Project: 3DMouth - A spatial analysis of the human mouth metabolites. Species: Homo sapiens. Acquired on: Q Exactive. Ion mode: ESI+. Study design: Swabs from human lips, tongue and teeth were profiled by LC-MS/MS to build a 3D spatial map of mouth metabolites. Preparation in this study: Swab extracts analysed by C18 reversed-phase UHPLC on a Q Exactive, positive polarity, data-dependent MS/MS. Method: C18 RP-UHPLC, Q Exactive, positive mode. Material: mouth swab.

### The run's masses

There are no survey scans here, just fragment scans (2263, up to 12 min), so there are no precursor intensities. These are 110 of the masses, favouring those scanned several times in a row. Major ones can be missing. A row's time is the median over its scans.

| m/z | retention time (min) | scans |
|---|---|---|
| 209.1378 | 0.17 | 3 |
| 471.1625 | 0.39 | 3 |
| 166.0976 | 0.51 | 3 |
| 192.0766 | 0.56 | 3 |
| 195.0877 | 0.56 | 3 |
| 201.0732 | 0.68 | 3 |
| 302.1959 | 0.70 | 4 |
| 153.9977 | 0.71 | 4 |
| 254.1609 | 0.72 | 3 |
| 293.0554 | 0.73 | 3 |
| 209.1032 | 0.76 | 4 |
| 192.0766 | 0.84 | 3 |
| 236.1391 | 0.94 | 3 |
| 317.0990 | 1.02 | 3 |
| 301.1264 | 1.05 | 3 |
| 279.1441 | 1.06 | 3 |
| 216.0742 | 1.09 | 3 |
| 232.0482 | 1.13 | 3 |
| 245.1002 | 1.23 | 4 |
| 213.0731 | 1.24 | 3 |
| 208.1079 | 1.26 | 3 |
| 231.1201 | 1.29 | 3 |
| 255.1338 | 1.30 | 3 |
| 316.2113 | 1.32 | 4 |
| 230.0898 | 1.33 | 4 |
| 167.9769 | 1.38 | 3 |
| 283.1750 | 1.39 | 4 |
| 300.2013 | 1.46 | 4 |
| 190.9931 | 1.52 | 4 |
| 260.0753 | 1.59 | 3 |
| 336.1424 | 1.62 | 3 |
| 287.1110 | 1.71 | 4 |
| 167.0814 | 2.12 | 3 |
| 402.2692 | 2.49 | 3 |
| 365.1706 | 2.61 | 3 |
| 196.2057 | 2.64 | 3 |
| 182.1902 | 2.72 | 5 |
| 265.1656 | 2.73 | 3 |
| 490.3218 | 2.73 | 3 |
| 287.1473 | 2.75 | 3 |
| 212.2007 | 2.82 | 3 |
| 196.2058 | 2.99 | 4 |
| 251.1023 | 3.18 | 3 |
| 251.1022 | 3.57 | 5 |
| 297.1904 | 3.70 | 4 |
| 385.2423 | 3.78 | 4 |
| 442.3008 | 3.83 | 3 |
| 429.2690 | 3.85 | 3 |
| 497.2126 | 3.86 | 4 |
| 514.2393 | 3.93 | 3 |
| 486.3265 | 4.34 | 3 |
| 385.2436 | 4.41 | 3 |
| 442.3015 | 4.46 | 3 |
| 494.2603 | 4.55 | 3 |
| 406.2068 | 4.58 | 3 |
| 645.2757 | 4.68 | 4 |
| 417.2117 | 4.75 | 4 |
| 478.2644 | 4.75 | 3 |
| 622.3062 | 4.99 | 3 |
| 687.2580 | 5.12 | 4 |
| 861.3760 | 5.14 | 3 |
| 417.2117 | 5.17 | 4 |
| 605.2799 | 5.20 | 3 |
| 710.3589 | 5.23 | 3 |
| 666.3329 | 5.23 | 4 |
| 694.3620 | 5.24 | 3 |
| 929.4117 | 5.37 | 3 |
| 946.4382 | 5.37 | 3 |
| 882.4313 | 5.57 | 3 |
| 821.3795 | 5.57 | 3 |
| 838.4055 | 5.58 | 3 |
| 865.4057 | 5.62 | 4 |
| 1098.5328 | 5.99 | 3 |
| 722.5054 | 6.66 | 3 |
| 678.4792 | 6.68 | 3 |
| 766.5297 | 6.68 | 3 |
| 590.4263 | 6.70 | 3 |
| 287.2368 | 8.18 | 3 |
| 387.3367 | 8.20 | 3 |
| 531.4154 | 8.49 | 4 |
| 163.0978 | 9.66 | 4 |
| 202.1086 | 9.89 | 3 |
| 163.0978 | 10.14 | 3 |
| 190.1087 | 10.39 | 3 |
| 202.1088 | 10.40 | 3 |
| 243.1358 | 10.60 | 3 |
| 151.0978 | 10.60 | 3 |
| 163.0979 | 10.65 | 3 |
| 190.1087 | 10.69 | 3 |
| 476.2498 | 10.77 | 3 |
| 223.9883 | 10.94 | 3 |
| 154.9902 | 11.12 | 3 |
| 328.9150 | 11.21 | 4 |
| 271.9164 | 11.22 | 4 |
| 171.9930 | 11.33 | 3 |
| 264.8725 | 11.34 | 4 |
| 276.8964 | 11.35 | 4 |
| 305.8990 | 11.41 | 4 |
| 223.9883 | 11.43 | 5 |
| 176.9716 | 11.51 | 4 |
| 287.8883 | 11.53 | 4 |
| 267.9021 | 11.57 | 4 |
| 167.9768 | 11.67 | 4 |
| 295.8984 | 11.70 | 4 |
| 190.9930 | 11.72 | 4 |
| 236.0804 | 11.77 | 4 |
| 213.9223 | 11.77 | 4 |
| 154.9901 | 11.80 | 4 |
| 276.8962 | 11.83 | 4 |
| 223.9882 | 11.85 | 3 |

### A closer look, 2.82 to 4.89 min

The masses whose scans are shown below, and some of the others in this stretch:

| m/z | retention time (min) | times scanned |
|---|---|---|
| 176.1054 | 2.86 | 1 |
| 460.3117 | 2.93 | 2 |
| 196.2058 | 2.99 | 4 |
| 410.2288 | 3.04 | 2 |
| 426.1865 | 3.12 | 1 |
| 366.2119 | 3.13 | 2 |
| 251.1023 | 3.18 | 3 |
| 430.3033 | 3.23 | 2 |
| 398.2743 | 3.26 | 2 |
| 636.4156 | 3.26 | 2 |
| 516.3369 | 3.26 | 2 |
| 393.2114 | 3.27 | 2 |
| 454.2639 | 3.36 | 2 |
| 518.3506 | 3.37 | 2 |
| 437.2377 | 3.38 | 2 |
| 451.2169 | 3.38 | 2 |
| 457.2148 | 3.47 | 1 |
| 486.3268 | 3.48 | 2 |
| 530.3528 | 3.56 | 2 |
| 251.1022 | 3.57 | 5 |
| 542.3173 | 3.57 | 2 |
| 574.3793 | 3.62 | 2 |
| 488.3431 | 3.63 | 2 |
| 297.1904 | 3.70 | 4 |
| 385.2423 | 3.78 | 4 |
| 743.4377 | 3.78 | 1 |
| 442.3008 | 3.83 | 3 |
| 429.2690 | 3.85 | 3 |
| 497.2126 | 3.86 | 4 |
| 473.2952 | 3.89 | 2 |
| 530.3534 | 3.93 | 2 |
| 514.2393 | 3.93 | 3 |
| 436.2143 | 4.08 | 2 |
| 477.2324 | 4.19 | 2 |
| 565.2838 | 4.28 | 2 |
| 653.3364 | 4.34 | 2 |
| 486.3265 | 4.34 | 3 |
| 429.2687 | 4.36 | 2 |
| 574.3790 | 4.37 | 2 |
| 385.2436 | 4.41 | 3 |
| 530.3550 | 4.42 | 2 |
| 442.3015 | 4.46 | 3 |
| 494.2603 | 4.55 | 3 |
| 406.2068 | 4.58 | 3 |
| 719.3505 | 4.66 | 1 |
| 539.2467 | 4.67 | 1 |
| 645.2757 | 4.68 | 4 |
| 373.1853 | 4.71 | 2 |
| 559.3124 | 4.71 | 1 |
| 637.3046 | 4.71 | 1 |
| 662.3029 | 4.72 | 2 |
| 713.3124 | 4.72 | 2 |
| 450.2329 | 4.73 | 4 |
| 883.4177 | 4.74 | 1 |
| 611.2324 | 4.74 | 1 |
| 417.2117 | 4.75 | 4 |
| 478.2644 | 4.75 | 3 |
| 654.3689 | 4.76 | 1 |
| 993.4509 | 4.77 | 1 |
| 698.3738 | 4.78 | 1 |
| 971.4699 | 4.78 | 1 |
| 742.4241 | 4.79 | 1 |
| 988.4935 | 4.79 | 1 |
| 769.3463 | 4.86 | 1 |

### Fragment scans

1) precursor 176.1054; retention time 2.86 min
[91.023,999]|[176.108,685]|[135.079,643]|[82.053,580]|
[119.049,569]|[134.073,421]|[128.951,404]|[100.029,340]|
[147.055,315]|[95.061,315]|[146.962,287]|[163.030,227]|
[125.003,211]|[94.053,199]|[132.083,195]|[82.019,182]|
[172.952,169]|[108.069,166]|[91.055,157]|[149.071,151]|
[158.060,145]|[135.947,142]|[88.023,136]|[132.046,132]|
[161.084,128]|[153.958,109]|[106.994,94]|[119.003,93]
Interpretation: Best ion formula, uncertain: C11H14NO+. This spectrum alone may not be enough to confirm it. Some main peaks are unassigned, so the spectrum may be mixed.

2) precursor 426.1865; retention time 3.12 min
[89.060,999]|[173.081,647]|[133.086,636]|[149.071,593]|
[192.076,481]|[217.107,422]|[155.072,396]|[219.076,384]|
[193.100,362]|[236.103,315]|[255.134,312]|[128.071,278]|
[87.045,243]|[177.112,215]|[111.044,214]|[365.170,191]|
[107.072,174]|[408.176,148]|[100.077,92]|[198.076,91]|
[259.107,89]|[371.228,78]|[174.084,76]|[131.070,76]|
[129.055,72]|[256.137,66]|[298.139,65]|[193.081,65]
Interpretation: Losses from the precursor: H2O to 408.176. Fragments with one fitting formula: 100.077 C5H10NO+, 89.060 C4H9O2+, 87.045 C4H7O2+. Commonly read as 89.060 (polyethylene glycol unit), though other structures fit. Candidate ion formulas, none certain: C19H28N3O8+, score 0.45. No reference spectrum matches.

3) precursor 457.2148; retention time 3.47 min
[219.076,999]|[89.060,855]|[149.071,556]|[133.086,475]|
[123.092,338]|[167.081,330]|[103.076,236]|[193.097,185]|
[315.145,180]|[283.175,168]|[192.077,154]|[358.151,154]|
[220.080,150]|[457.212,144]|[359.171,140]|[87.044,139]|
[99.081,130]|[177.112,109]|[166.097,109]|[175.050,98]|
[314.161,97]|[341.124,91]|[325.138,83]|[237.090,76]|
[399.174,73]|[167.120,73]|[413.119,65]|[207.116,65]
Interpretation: Fragments with one fitting formula: 123.092 C7H11N2+, 89.060 C4H9O2+, 87.044 C4H7O2+. Commonly read as 89.060 (polyethylene glycol unit), though other structures fit. No confident formula. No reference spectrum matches.

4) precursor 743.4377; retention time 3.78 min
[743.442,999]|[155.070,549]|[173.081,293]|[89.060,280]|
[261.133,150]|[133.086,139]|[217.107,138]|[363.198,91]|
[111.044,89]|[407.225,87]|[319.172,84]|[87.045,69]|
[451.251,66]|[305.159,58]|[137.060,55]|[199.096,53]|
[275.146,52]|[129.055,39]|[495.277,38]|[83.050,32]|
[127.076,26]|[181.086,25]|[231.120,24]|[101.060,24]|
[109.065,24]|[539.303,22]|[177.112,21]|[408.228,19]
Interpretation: Fragments with one fitting formula: 89.060 C4H9O2+, 87.045 C4H7O2+. Commonly read as 89.060 (polyethylene glycol unit), though other structures fit. Candidate ion formulas, none certain: C42H63O11+, score 0.16. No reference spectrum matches.

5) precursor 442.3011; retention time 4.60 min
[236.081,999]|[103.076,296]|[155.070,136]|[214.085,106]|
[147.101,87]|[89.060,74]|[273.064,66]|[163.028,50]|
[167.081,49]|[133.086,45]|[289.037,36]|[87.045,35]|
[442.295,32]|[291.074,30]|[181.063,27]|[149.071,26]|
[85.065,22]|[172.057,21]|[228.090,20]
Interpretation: C20H44NO9+; most likely C20H40O9 as [M+NH4]+. No structure assigned.

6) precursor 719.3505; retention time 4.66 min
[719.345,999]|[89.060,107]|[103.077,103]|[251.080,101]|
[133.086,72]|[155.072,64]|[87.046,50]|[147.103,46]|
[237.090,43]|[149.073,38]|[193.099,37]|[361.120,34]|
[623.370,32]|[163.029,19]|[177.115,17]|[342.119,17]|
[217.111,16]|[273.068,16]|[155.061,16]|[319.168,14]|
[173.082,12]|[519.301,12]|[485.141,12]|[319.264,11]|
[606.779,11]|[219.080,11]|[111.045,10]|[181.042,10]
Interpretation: Fragments with one fitting formula: 111.045 C6H7O2+, 103.077 C5H11O2+, 89.060 C4H9O2+, 87.046 C4H7O2+. Commonly read as 89.060 (polyethylene glycol unit), though other structures fit. No confident formula. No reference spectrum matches.

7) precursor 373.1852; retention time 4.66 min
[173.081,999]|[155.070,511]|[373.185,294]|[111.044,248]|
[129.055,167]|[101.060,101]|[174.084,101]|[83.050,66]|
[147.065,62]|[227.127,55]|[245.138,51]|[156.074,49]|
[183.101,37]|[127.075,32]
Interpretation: C18H29O8+; most likely C18H28O8 as [M+H]+. No structure assigned. (p = 0.87).
Assigned peaks:
  83.050 C5H7O+
  101.060 C5H9O2+
  111.044 C6H7O2+
  129.055 C6H9O3+
  147.065 C6H11O4+
  173.081 C8H13O4+
  227.127 C12H19O4+
  245.138 C12H21O5+
  373.185 C18H29O8+ precursor
Structure candidates for C18H28O8 [M+H]+, most likely first:
  O=C1CCCCC(=O)OCCOC(=O)CCCCC(=O)OCCCCO1 (in silico) (0.12)
  O=C1CCCCC(=O)OCCCCOC(=O)CCC(=O)OCCCCO1 (in silico) (0.03)
  other (0.85)

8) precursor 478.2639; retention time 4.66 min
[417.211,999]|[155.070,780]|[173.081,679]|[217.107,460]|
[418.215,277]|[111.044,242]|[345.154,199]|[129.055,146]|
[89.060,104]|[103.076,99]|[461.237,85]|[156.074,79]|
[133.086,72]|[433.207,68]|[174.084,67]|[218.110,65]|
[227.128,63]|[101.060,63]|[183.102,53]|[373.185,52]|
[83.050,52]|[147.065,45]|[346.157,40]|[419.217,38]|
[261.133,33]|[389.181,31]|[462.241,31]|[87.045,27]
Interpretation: C22H40NO10+; most likely C22H36O10 as [M+NH4]+. No structure assigned. (p = 0.89).
Assigned peaks:
  83.050 C5H7O+
  89.060 C4H9O2+
  101.060 C5H9O2+
  103.076 C5H11O2+
  111.044 C6H7O2+
  129.055 C6H9O3+
  147.065 C6H11O4+
  173.081 C8H13O4+
  183.102 C10H15O3+
  217.107 C10H17O5+
  227.128 C12H19O4+
  345.154 C16H25O8+
  373.185 C18H29O8+
  417.211 C20H33O9+
  433.207 C20H33O10+
  461.237 C22H37O10+

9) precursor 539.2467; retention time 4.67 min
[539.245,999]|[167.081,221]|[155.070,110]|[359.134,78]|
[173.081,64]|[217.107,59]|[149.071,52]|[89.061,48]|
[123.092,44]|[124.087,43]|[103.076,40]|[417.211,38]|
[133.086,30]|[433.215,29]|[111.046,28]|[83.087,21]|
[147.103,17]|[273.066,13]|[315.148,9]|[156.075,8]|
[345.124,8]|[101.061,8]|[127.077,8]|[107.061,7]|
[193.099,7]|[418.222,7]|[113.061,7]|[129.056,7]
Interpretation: Best ion formula, uncertain: C20H44O14P+. This spectrum alone may not be enough to confirm it.

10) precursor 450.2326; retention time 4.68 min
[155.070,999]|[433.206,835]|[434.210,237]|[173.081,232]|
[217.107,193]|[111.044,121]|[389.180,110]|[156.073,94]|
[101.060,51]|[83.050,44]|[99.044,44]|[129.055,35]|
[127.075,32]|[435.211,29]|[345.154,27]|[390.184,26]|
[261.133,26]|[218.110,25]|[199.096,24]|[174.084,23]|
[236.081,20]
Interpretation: Likely 1,4,7,14,17,20-hexaoxacyclohexacosane-8,13,21,26-tetrone, O=C1CCCCC(=O)OCCOCCOC(=O)CCCCC(=O)OCCOCCO1 (C20H32O10, [M+NH4]+). (p = 0.74). Class: Carboxylic acids and derivatives.
Assigned peaks:
  83.050 C5H7O+
  99.044 C5H7O2+
  101.060 C5H9O2+
  111.044 C6H7O2+
  173.081 C8H13O4+
  217.107 C10H17O5+
  389.180 C18H29O9+
  433.206 C20H33O10+
Structure candidates for C20H32O10 [M+NH4]+, most likely first:
  1,4,7,14,17,20-hexaoxacyclohexacosane-8,13,21,26-tetrone, O=C1CCCCC(=O)OCCOCCOC(=O)CCCCC(=O)OCCOCCO1 (0.74)
  other (0.26)

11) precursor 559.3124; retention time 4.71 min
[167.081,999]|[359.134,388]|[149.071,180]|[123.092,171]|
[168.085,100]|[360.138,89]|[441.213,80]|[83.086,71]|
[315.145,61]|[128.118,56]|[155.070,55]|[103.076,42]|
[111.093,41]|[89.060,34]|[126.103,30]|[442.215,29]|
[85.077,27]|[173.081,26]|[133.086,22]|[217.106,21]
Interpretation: Fragments with one fitting formula: 123.092 C7H11N2+, 83.086 C6H11+. No confident formula. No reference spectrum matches.

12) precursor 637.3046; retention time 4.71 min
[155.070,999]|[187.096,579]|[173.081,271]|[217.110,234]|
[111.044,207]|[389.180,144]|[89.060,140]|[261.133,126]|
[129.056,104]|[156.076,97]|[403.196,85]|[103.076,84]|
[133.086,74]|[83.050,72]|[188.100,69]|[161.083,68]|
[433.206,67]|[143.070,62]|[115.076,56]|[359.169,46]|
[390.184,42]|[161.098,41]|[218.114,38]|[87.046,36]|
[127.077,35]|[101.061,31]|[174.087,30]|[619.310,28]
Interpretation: C29H49O15+; most likely C29H48O15 as [M+H]+. No structure assigned. (p = 0.78).
Assigned peaks:
  83.050 C5H7O+
  89.060 C4H9O2+
  103.076 C5H11O2+
  111.044 C6H7O2+
  115.076 C6H11O2+
  129.056 C6H9O3+
  143.070 C7H11O3+
  173.081 C8H13O4+
  187.096 C9H15O4+
  261.133 C12H21O6+
  359.169 C17H27O8+
  389.180 C18H29O9+
  403.196 C19H31O9+
  433.206 C20H33O10+
Structure candidates for C29H48O15 [M+H]+, most likely first:
  COC(=O)CCCCC(=O)OCCOCCOC(=O)CCCCC(=O)OCCOCCOC(=O)CCCCC(=O)OCCO (in silico) (0.13)
  other (0.87)

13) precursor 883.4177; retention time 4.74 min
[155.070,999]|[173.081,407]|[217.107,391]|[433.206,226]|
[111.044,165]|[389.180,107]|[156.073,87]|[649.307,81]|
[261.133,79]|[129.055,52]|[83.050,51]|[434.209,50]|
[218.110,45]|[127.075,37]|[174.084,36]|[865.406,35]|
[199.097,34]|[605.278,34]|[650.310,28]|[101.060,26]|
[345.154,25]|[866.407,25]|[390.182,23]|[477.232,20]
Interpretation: Best ion formula, uncertain: C40H67O21+. (p = 0.54).
Assigned peaks:
  83.050 C5H7O+
  111.044 C6H7O2+
  129.055 C6H9O3+
  173.081 C8H13O4+
  217.107 C10H17O5+
  261.133 C12H21O6+
  389.180 C18H29O9+
  433.206 C20H33O10+
  649.307 C30H49O15+

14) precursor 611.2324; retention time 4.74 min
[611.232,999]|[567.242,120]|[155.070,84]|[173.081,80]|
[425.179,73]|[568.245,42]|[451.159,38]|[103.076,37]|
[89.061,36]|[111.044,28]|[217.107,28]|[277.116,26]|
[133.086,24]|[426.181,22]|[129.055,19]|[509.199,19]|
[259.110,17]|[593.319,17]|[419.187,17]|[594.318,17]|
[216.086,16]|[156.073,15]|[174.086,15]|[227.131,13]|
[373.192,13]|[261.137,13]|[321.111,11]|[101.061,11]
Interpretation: Losses from the precursor: CO2 to 567.242. Fragments with one fitting formula: 101.061 C5H9O2+, 89.061 C4H9O2+. Commonly read as 89.061 (polyethylene glycol unit), though other structures fit. Candidate ion formulas, none certain: C24H39N2O16+, score 0.12. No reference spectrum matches.

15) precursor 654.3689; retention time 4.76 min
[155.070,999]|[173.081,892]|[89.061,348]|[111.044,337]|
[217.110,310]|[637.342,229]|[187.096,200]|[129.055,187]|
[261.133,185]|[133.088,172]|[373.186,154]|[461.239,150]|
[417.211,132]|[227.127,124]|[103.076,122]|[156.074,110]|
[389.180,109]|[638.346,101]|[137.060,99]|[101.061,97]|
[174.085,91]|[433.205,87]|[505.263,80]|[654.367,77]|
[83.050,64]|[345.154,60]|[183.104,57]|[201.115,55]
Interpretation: Best ion formula, uncertain: C30H56NO14+. (p = 0.67).
Assigned peaks:
  83.050 C5H7O+
  89.061 C4H9O2+
  101.061 C5H9O2+
  103.076 C5H11O2+
  111.044 C6H7O2+
  129.055 C6H9O3+
  137.060 C8H9O2+
  173.081 C8H13O4+
  187.096 C9H15O4+
  227.127 C12H19O4+
  261.133 C12H21O6+
  345.154 C16H25O8+
  373.186 C18H29O8+
  389.180 C18H29O9+
  417.211 C20H33O9+
  433.205 C20H33O10+
  461.239 C22H37O10+
  505.263 C24H41O11+
  637.342 C30H53O14+
  654.367 C30H56NO14+ precursor

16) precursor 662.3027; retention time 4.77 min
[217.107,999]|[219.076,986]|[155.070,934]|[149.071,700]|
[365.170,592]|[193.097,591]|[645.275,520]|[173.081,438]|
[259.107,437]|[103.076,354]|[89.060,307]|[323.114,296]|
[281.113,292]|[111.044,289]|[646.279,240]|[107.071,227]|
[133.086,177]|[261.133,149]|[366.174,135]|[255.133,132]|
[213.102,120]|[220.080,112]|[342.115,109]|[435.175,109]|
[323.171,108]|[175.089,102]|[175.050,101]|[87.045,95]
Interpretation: Best ion formula, uncertain: C31H44N5O11+. (p = 0.63).
Assigned peaks:
  87.045 C4H7O2+
  89.060 C4H9O2+
  103.076 C5H11O2+
  107.071 C4H11O3+
  111.044 C6H7O2+
  149.071 C8H9N2O+
  173.081 C8H13O4+
  175.050 C9H7N2O2+
  193.097 C10H13N2O2+
  213.102 C13H13N2O+
  217.107 C10H17O5+
  219.076 C11H11N2O3+
  255.133 C12H19N2O4+
  259.107 C14H15N2O3+
  261.133 C12H21O6+
  281.113 C13H17N2O5+
  645.275 C31H41N4O11+

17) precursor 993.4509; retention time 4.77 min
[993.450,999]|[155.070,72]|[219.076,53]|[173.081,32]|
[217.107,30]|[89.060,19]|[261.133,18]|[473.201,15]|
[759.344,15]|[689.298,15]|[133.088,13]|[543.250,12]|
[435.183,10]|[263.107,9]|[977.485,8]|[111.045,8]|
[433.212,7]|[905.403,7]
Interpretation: C44H74NaO23+; most likely C44H74O23 as [M+Na]+. No structure assigned. This ion alone may not settle the call. (p = 0.73).
Assigned peaks:
  89.060 C4H9O2+
  111.045 C6H7O2+
  173.081 C8H13O4+
  993.450 C44H74NaO23+ precursor

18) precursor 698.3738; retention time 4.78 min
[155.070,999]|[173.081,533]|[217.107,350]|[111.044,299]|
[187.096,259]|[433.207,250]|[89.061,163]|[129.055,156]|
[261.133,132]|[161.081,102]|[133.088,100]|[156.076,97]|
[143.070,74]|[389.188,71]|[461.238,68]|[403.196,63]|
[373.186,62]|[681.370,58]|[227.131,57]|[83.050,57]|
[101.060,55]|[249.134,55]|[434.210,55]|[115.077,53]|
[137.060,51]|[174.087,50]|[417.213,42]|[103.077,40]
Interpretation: Fragments with one fitting formula: 115.077 C6H11O2+, 89.061 C4H9O2+. Commonly read as 89.061 (polyethylene glycol unit), though other structures fit. Candidate ion formulas, none certain: C35H56NO13+, score 0.24. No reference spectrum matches.

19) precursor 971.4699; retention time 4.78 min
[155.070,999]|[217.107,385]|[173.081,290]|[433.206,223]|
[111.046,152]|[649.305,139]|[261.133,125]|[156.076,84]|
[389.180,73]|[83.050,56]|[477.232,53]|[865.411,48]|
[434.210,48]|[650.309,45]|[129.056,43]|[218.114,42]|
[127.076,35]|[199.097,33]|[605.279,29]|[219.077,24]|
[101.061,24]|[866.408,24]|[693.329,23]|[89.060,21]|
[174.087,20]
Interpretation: Appears at about the same time as scan 17, and together they fit one molecule, C44H74O23, as [M+Na]+ there and [M+H]+ here. The ion is then C44H75O23+.
Assigned peaks:
  83.050 C5H7O+
  111.046 C6H7O2+
  129.056 C6H9O3+
  173.081 C8H13O4+
  217.107 C10H17O5+
  261.133 C12H21O6+
  389.180 C18H29O9+
  433.206 C20H33O10+
  649.305 C30H49O15+
  865.411 C40H65O20+

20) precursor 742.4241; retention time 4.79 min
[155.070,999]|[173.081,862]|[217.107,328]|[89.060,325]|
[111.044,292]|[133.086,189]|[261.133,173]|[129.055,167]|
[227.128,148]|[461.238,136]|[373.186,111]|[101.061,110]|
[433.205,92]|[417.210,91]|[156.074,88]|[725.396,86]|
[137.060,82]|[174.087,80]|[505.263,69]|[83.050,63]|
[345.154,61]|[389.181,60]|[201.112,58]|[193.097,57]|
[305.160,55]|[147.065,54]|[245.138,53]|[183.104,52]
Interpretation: Fragments with one fitting formula: 101.061 C5H9O2+, 89.060 C4H9O2+. Commonly read as 89.060 (polyethylene glycol unit), though other structures fit. Candidate ion formulas, none certain: C40H60N3O10+, score 0.10. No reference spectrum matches.

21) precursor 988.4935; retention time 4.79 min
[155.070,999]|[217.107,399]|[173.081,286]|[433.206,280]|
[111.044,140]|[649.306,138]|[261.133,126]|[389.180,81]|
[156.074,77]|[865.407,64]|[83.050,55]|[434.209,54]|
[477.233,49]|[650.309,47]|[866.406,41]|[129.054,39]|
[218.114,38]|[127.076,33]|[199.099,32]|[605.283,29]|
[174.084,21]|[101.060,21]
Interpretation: Appears at about the same time as scan 17, and the two masses fit one molecule, C44H74O23, as [M+Na]+ there and [M+NH4]+ here. So this ion is probably C44H78NO23+.
Assigned peaks:
  83.050 C5H7O+
  111.044 C6H7O2+
  173.081 C8H13O4+
  217.107 C10H17O5+
  261.133 C12H21O6+
  389.180 C18H29O9+
  433.206 C20H33O10+
  477.233 C22H37O11+
  649.306 C30H49O15+

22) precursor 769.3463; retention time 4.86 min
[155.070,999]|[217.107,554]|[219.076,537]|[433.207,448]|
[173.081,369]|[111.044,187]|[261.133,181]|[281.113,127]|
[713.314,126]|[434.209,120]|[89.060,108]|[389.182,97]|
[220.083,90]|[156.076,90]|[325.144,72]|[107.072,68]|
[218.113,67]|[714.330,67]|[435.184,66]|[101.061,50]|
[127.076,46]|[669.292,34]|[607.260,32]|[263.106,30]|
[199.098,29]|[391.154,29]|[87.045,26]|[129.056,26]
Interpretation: Fragments with one fitting formula: 101.061 C5H9O2+, 89.060 C4H9O2+. No confident formula. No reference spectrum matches.

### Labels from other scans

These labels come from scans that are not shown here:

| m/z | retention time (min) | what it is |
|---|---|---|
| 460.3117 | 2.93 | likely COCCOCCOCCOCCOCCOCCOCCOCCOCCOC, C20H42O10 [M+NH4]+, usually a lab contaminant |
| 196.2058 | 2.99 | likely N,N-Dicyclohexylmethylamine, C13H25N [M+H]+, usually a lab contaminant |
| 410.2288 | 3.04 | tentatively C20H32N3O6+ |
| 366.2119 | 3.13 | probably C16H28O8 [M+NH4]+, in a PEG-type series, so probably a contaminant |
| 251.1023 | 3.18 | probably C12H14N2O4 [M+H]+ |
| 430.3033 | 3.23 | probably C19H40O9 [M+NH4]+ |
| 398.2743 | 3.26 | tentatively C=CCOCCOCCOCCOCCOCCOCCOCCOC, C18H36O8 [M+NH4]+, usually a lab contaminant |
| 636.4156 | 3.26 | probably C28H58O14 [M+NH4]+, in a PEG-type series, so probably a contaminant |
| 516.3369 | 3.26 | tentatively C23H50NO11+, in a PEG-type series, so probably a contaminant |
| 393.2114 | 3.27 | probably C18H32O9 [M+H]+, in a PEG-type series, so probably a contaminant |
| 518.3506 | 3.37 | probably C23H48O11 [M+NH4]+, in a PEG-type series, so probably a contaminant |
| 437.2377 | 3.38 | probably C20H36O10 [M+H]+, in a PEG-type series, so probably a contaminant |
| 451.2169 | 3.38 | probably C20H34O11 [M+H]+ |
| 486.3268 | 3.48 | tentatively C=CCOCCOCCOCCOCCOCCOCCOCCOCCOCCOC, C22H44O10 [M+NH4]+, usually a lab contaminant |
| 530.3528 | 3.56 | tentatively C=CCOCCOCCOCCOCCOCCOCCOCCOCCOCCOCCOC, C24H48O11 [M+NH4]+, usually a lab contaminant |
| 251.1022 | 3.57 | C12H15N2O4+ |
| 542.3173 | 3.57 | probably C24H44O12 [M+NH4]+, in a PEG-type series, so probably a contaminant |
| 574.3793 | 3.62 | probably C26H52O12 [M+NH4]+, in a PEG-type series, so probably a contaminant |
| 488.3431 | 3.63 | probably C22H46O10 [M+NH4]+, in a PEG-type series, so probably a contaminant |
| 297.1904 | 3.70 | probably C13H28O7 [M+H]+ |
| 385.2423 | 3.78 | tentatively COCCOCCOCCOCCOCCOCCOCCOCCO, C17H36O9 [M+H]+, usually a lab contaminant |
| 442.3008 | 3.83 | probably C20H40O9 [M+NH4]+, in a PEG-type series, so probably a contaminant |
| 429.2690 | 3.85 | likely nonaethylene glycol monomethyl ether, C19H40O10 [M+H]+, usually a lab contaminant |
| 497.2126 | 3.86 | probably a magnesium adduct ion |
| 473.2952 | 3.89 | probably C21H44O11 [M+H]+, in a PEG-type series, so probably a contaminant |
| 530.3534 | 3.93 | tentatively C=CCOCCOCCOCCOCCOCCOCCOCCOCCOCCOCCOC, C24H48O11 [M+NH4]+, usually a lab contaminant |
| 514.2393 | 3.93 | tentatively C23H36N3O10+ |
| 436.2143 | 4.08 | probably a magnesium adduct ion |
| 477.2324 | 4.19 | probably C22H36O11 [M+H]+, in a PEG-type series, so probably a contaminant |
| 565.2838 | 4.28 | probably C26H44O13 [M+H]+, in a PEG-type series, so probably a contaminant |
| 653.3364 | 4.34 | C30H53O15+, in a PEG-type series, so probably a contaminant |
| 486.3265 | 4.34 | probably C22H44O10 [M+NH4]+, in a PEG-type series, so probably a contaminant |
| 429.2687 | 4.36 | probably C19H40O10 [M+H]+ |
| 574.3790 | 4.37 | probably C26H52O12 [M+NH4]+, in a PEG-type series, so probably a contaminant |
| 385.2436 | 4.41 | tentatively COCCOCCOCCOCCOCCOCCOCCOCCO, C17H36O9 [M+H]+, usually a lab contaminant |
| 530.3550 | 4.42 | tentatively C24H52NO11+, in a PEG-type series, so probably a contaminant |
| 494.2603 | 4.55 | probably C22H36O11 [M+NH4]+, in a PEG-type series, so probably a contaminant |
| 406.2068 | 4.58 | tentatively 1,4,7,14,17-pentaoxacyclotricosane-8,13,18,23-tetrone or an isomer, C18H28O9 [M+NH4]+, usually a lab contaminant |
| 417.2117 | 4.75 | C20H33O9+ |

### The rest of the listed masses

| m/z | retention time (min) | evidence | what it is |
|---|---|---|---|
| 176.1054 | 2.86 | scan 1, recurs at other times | tentatively C11H14NO+ (the spectrum may be mixed) (perhaps background, or a peak's tail) |
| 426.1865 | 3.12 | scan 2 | unlabelled |
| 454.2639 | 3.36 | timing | probably [M+NH4]+ of the molecule that gives 437.2377 (C20H36O10), in a PEG-type series, so probably a contaminant |
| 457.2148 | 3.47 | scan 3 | unlabelled |
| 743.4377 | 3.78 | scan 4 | unlabelled |
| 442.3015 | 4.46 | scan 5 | probably C20H40O9 [M+NH4]+, in a PEG-type series, so probably a contaminant |
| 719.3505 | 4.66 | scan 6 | unlabelled |
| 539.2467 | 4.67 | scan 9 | tentatively C20H44O14P+ |
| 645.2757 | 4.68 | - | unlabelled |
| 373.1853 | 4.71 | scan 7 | probably C18H28O8 [M+H]+ |
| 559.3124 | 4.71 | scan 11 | unlabelled |
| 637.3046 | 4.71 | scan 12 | probably C29H48O15 [M+H]+ |
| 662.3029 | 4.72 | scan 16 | tentatively C31H44N5O11+ |
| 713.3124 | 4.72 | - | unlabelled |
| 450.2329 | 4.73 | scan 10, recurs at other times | likely 1,4,7,14,17,20-hexaoxacyclohexacosane-8,13,21,26-tetrone, C20H32O10 [M+NH4]+, usually a lab contaminant (perhaps background, or a peak's tail) |
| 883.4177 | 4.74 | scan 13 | tentatively C40H67O21+ |
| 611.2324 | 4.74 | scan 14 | unlabelled |
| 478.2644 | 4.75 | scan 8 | probably C22H36O10 [M+NH4]+ |
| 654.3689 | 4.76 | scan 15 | tentatively C30H56NO14+ |
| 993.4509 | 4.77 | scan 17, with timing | probably [M+Na]+ of the molecule that gives 988.4935 (C44H74O23) |
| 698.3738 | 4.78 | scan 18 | unlabelled |
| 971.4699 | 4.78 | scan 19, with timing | probably [M+H]+ of the molecule that gives 988.4935 (C44H74O23) |
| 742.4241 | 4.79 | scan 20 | unlabelled |
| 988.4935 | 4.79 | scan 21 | probably C44H74O23 [M+NH4]+ |
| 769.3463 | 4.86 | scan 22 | unlabelled |

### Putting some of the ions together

- At 3.38 min, 2 masses probably come from one molecule, C20H36O10, in a PEG-type series, so probably a contaminant: 437.2377 [M+H]+ and 454.2639 [M+NH4]+.
- At 4.79 min, 3 masses probably come from one molecule, C44H74O23: 988.4935 [M+NH4]+, 971.4699 [M+H]+ and 993.4509 [M+Na]+.